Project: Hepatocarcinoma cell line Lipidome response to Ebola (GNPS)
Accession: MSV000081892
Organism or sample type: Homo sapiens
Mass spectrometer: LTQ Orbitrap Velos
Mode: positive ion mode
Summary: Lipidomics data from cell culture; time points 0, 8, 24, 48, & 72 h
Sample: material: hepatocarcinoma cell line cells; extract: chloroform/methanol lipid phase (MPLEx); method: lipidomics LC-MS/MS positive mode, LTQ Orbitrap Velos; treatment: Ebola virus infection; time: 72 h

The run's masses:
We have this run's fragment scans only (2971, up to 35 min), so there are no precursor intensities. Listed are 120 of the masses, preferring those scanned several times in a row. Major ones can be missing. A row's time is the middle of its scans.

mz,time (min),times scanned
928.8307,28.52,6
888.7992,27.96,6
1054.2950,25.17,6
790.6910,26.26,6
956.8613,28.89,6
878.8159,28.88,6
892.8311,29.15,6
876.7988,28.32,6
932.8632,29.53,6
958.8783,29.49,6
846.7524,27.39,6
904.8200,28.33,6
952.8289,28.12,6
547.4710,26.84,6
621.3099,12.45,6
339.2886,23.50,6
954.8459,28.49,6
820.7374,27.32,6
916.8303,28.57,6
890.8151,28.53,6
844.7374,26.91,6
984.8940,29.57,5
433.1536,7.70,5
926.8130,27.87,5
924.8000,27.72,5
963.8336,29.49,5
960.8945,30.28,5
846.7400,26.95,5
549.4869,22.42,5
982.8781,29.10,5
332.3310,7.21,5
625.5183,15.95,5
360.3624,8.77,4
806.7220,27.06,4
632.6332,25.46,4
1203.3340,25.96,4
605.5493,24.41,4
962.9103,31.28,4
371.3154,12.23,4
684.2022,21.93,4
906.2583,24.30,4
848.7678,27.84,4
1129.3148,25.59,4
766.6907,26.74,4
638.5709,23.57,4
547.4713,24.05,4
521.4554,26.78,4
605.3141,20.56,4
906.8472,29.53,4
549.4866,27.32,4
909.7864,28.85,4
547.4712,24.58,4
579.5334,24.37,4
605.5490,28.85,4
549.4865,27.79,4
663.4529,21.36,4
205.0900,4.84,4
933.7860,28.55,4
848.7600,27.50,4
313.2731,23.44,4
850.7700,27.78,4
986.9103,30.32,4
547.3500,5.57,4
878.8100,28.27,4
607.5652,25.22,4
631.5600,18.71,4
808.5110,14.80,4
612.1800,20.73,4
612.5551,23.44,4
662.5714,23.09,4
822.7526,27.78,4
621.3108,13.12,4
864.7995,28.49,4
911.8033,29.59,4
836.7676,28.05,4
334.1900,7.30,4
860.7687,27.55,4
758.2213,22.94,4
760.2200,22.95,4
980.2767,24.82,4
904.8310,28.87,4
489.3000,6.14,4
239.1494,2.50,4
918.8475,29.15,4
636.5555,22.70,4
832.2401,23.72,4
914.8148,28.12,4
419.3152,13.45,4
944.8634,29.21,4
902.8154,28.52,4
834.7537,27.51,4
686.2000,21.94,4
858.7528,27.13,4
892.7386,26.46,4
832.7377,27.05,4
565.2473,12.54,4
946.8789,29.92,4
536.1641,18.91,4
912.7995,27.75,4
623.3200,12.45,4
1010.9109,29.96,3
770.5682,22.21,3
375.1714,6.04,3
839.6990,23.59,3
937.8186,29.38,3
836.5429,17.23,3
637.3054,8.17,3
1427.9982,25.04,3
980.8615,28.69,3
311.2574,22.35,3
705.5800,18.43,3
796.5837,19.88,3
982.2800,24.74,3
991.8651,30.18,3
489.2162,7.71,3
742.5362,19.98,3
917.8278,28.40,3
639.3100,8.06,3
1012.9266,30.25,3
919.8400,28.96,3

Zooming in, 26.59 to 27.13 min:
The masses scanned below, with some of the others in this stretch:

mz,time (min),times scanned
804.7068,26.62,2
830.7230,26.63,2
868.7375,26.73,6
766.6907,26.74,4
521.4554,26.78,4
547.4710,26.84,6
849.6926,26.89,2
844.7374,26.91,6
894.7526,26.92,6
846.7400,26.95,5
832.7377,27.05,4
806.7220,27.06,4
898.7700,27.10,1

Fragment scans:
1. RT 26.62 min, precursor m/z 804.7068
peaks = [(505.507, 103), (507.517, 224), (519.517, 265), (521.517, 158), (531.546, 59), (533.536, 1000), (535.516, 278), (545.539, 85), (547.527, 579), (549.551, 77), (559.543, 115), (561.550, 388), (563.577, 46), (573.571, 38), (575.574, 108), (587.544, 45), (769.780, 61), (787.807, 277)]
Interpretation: Best ion formula, uncertain: C50H94NO6+.

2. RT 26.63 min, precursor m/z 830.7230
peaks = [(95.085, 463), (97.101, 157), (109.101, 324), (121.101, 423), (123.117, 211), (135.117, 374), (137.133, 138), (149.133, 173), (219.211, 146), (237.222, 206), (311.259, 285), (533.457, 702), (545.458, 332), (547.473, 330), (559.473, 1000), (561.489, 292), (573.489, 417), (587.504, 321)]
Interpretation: [M+NH4]+ of TG 49:4, C52H92O6 (rule-based lipid annotation).
Peak assignments:
  95.085 C7H11+
  97.101 C7H13+
  109.101 C8H13+
  121.101 C9H13+
  123.117 C9H15+
  135.117 C10H15+
  137.133 C10H17+
  149.133 C11H17+
  219.211 C16H27+
  237.222 C16H29O+
  311.259 C19H35O3+
  533.457 C34H61O4+
  545.458 C35H61O4+
  547.473 C35H63O4+
  559.473 C36H63O4+
  561.489 C36H65O4+
  573.489 C37H65O4+
  587.504 C38H67O4+

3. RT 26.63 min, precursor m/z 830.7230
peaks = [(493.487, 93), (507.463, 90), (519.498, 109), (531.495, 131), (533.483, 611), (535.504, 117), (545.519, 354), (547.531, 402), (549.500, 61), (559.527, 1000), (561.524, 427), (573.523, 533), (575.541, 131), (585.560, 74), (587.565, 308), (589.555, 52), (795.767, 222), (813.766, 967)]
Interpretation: Best ion formula, uncertain: C52H96NO6+.

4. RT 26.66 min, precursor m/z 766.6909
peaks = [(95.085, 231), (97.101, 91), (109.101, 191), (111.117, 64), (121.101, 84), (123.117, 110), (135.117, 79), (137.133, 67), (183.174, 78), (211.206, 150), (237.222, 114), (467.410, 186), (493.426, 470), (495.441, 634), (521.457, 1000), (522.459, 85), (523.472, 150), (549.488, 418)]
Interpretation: triacylglycerol; TG 44:1; C47H88O6; [M+NH4]+.
Peak assignments:
  95.085 C7H11+
  97.101 C7H13+
  109.101 C8H13+
  111.117 C8H15+
  121.101 C9H13+
  123.117 C9H15+
  135.117 C10H15+
  137.133 C10H17+
  183.174 C12H23O+
  211.206 C14H27O+
  237.222 C16H29O+
  467.410 C29H55O4+
  493.426 C31H57O4+
  495.441 C31H59O4+
  521.457 C33H61O4+
  523.472 C33H63O4+
  549.488 C35H65O4+

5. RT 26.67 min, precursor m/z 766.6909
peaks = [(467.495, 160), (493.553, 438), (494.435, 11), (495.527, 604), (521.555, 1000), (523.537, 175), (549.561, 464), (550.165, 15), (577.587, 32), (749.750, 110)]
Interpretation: Best ion formula, uncertain: C47H92NO6+. This scan alone may not settle the call.

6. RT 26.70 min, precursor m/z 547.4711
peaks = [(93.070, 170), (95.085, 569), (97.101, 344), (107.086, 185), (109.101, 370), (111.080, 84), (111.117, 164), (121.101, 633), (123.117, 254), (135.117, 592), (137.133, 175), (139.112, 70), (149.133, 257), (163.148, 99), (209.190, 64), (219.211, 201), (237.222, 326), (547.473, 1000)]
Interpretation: Ion formula C35H63O4+; adduct and structure open. (p = 0.97). Class: Glycerolipids.
Peak assignments:
  93.070 C7H9+
  95.085 C7H11+
  97.101 C7H13+
  107.086 C8H11+
  109.101 C8H13+
  111.080 C7H11O+
  111.117 C8H15+
  121.101 C9H13+
  123.117 C9H15+
  135.117 C10H15+
  137.133 C10H17+
  139.112 C9H15O+
  149.133 C11H17+
  163.148 C12H19+
  209.190 C14H25O+
  219.211 C16H27+
  237.222 C16H29O+
  547.473 C35H63O4+ (precursor)

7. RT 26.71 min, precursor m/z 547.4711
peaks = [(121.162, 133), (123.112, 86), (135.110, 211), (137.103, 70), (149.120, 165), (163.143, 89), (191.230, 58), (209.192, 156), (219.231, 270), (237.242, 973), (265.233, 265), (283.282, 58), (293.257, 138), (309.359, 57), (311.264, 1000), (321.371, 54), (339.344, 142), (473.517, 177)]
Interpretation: Best ion formula, uncertain: C35H63O4+. Much of the strong signal is not assigned to this ion.

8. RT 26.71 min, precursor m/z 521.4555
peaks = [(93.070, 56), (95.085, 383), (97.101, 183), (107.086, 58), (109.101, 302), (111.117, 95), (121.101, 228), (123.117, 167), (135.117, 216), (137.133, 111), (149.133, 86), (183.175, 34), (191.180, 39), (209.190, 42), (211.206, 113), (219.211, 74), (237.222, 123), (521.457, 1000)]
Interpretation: Ion formula C33H61O4+; adduct and structure open. (p = 1.00).
Peak assignments:
  93.070 C7H9+
  95.085 C7H11+
  97.101 C7H13+
  107.086 C8H11+
  109.101 C8H13+
  111.117 C8H15+
  121.101 C9H13+
  123.117 C9H15+
  135.117 C10H15+
  137.133 C10H17+
  149.133 C11H17+
  183.175 C12H23O+
  191.180 C14H23+
  209.190 C14H25O+
  211.206 C14H27O+
  219.211 C16H27+
  237.222 C16H29O+
  521.457 C33H61O4+ (precursor)

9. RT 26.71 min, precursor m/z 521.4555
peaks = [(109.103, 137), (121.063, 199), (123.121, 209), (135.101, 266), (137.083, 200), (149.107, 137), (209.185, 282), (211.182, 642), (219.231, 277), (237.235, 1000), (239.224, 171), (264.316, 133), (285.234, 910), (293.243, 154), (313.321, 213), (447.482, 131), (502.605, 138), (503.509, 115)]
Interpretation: Best ion formula, uncertain: C33H61O4+. This scan alone may not settle the call. Much of the strong signal is not assigned to this ion.

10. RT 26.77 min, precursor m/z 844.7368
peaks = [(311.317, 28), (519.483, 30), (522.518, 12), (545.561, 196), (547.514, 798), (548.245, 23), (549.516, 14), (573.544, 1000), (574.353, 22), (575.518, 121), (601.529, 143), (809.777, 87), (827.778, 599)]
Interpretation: Ion formula C53H98NO6+; adduct and structure open. This scan alone may not settle the call.

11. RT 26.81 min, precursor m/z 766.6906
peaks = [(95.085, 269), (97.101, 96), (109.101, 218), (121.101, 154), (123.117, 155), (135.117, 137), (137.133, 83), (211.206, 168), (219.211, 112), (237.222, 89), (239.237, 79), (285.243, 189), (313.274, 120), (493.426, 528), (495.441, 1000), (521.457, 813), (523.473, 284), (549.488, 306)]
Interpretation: Level 3: TG 44:1 | C47H88O6 | [M+NH4]+. Only the total of carbons and double bonds is known.
Peak assignments:
  95.085 C7H11+
  97.101 C7H13+
  109.101 C8H13+
  121.101 C9H13+
  123.117 C9H15+
  135.117 C10H15+
  137.133 C10H17+
  211.206 C14H27O+
  219.211 C16H27+
  237.222 C16H29O+
  239.237 C16H31O+
  285.243 C17H33O3+
  313.274 C19H37O3+
  493.426 C31H57O4+
  495.441 C31H59O4+
  521.457 C33H61O4+
  523.473 C33H63O4+
  549.488 C35H65O4+

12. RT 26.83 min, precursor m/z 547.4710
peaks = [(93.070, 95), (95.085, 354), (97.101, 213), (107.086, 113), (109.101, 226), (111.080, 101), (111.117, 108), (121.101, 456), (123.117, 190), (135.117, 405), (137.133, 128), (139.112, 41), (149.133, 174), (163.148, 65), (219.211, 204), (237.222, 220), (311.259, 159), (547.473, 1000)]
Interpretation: Ion formula C35H63O4+; adduct and structure open. (p = 0.97).
Peak assignments:
  93.070 C7H9+
  95.085 C7H11+
  97.101 C7H13+
  107.086 C8H11+
  109.101 C8H13+
  111.080 C7H11O+
  111.117 C8H15+
  121.101 C9H13+
  123.117 C9H15+
  135.117 C10H15+
  137.133 C10H17+
  139.112 C9H15O+
  149.133 C11H17+
  163.148 C12H19+
  219.211 C16H27+
  237.222 C16H29O+
  311.259 C19H35O3+
  547.473 C35H63O4+ (precursor)

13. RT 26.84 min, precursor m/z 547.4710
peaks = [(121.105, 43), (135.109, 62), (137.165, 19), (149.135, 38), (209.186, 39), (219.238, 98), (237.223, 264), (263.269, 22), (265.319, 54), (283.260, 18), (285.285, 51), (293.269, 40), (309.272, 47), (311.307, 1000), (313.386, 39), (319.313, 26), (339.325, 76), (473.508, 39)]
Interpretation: Best ion formula, uncertain: C35H63O4+. Much of the strong signal is not assigned to this ion.

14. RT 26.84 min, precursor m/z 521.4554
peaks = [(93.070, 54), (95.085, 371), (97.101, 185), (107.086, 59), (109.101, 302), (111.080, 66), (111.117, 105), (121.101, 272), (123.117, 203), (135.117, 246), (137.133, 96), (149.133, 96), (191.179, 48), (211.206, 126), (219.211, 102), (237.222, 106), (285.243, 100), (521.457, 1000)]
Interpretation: Ion formula C33H61O4+; adduct and structure open. (p = 1.00).
Peak assignments:
  93.070 C7H9+
  95.085 C7H11+
  97.101 C7H13+
  107.086 C8H11+
  109.101 C8H13+
  111.080 C7H11O+
  111.117 C8H15+
  121.101 C9H13+
  123.117 C9H15+
  135.117 C10H15+
  137.133 C10H17+
  149.133 C11H17+
  191.179 C14H23+
  211.206 C14H27O+
  219.211 C16H27+
  237.222 C16H29O+
  285.243 C17H33O3+
  521.457 C33H61O4+ (precursor)

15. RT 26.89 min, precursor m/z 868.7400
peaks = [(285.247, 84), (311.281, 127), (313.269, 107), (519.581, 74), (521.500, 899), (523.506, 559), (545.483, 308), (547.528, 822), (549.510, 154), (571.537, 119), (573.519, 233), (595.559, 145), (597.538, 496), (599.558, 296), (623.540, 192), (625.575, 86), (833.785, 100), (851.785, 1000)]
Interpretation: Best ion formula, uncertain: C55H98NO6+. This scan alone may not settle the call.

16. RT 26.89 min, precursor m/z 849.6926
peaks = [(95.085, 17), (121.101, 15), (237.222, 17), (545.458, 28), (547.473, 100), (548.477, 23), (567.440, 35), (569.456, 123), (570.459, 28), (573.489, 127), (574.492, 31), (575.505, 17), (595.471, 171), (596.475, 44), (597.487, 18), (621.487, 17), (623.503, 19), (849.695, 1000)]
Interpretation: Best ion formula, uncertain: C53H94NaO6+.
Peak assignments:
  95.085 C7H11+
  121.101 C9H13+
  237.222 C16H29O+
  545.458 C35H61O4+
  547.473 C35H63O4+
  573.489 C37H65O4+
  575.505 C37H67O4+
  621.487 C39H66NaO4+
  849.695 C53H94NaO6+ (precursor)

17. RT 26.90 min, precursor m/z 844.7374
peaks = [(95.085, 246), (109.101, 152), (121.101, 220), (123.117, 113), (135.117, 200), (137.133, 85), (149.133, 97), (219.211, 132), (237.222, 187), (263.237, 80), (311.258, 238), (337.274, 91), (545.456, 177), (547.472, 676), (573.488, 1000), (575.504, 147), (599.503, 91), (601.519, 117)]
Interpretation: Level 3: TG 50:4 | C53H94O6 | [M+NH4]+.
Peak assignments:
  95.085 C7H11+
  109.101 C8H13+
  121.101 C9H13+
  123.117 C9H15+
  135.117 C10H15+
  137.133 C10H17+
  149.133 C11H17+
  219.211 C16H27+
  237.222 C16H29O+
  263.237 C18H31O+
  311.258 C19H35O3+
  337.274 C21H37O3+
  545.456 C35H61O4+
  547.472 C35H63O4+
  573.488 C37H65O4+
  575.504 C37H67O4+
  599.503 C39H67O4+
  601.519 C39H69O4+

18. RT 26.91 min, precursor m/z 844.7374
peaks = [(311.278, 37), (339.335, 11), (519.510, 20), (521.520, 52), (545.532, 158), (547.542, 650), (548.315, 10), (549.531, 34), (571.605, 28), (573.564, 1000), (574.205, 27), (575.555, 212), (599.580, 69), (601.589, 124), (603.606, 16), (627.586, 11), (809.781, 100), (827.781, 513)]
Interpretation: Best ion formula, uncertain: C53H98NO6+. This scan alone may not settle the call.

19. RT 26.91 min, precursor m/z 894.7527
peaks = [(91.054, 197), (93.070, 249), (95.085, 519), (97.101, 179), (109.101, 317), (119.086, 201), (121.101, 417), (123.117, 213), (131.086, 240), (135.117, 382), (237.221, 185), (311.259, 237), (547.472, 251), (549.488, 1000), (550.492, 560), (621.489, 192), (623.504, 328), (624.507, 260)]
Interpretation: triacylglycerol; TG 54:7; C57H96O6; [M+NH4]+.
Peak assignments:
  91.054 C7H7+
  93.070 C7H9+
  95.085 C7H11+
  97.101 C7H13+
  109.101 C8H13+
  119.086 C9H11+
  121.101 C9H13+
  123.117 C9H15+
  131.086 C10H11+
  135.117 C10H15+
  237.221 C16H29O+
  311.259 C19H35O3+
  547.472 C35H63O4+
  549.488 C35H65O4+
  621.489 C41H65O4+
  623.504 C41H67O4+

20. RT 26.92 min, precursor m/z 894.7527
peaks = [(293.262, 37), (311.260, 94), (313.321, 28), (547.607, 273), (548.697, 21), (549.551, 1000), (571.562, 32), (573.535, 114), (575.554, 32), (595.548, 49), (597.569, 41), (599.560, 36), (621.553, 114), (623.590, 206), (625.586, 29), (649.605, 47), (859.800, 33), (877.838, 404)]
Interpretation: Best ion formula, uncertain: C57H100NO6+.

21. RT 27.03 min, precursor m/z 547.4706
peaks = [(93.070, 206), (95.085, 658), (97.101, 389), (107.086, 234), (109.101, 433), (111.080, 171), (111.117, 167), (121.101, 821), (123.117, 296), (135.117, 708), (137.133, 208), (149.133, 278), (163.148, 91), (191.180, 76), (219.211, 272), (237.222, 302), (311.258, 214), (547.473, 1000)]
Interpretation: Ion formula C35H63O4+; adduct and structure open. (p = 0.97).
Peak assignments:
  93.070 C7H9+
  95.085 C7H11+
  97.101 C7H13+
  107.086 C8H11+
  109.101 C8H13+
  111.080 C7H11O+
  111.117 C8H15+
  121.101 C9H13+
  123.117 C9H15+
  135.117 C10H15+
  137.133 C10H17+
  149.133 C11H17+
  163.148 C12H19+
  191.180 C14H23+
  219.211 C16H27+
  237.222 C16H29O+
  311.258 C19H35O3+
  547.473 C35H63O4+ (precursor)

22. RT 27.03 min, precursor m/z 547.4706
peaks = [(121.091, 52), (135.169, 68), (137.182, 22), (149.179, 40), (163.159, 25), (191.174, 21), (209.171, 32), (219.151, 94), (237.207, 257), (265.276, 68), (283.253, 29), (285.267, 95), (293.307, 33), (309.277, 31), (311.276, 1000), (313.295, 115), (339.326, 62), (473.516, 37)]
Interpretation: Ion formula C35H63O4+; adduct and structure open. This scan alone may not settle the call. Much of the strong signal is not assigned to this ion.

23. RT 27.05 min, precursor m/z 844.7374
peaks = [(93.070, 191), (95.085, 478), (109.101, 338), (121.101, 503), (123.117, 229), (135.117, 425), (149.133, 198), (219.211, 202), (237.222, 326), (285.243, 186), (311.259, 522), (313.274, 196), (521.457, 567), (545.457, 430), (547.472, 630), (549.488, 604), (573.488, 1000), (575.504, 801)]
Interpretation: Lipid: TG 50:4 (C53H94O6, [M+NH4]+). Only the total of carbons and double bonds is known.
Peak assignments:
  93.070 C7H9+
  95.085 C7H11+
  109.101 C8H13+
  121.101 C9H13+
  123.117 C9H15+
  135.117 C10H15+
  149.133 C11H17+
  219.211 C16H27+
  237.222 C16H29O+
  285.243 C17H33O3+
  311.259 C19H35O3+
  313.274 C19H37O3+
  521.457 C33H61O4+
  545.457 C35H61O4+
  547.472 C35H63O4+
  549.488 C35H65O4+
  573.488 C37H65O4+
  575.504 C37H67O4+

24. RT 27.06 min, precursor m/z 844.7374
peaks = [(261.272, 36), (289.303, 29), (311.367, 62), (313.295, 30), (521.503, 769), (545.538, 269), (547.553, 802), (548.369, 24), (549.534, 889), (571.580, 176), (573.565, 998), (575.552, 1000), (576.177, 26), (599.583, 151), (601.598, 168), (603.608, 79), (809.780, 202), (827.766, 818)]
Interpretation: Best ion formula, uncertain: C53H98NO6+.

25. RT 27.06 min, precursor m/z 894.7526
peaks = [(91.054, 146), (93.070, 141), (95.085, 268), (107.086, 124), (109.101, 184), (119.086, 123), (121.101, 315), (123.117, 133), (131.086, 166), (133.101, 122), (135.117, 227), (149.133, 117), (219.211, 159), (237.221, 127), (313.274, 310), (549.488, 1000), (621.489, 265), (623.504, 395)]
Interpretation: triacylglycerol; TG 54:7; C57H96O6; [M+NH4]+. Sum composition; the individual chains are not resolved.
Peak assignments:
  91.054 C7H7+
  93.070 C7H9+
  95.085 C7H11+
  107.086 C8H11+
  109.101 C8H13+
  119.086 C9H11+
  121.101 C9H13+
  123.117 C9H15+
  131.086 C10H11+
  133.101 C10H13+
  135.117 C10H15+
  149.133 C11H17+
  219.211 C16H27+
  237.221 C16H29O+
  313.274 C19H37O3+
  549.488 C35H65O4+
  621.489 C41H65O4+
  623.504 C41H67O4+

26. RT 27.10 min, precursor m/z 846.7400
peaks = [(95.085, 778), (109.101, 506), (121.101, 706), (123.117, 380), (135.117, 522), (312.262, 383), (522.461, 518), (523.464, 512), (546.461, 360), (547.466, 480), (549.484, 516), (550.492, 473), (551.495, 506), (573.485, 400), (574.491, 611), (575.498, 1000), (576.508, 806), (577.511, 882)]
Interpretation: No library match. No formula scored well. By mass alone: 135.117 C10H15+, 123.117 C9H15+, 121.101 C9H13+, 109.101 C8H13+, 95.085 C7H11+.

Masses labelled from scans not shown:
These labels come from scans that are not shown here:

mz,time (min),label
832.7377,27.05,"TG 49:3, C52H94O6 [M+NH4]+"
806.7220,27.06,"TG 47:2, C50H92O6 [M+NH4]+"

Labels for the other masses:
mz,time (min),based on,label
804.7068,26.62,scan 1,tentatively C50H94NO6+
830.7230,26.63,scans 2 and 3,"TG 49:4, C52H92O6 [M+NH4]+"
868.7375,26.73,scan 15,tentatively C55H98NO6+
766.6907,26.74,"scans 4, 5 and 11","TG 44:1, C47H88O6 [M+NH4]+"
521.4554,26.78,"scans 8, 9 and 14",C33H61O4+
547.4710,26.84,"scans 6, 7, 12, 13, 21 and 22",C35H63O4+
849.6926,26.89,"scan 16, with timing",probably [M+Na]+ of the molecule that gives 844.7374 (TG 50:4)
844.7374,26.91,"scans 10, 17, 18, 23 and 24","TG 50:4, C53H94O6 [M+NH4]+"
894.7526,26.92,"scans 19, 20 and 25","TG 54:7, C57H96O6 [M+NH4]+"
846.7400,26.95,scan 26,no label
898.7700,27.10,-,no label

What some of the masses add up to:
- At 26.91 min, 2 masses probably come from one molecule, TG 50:4 (C53H94O6): 844.7374 [M+NH4]+ and 849.6926 [M+Na]+.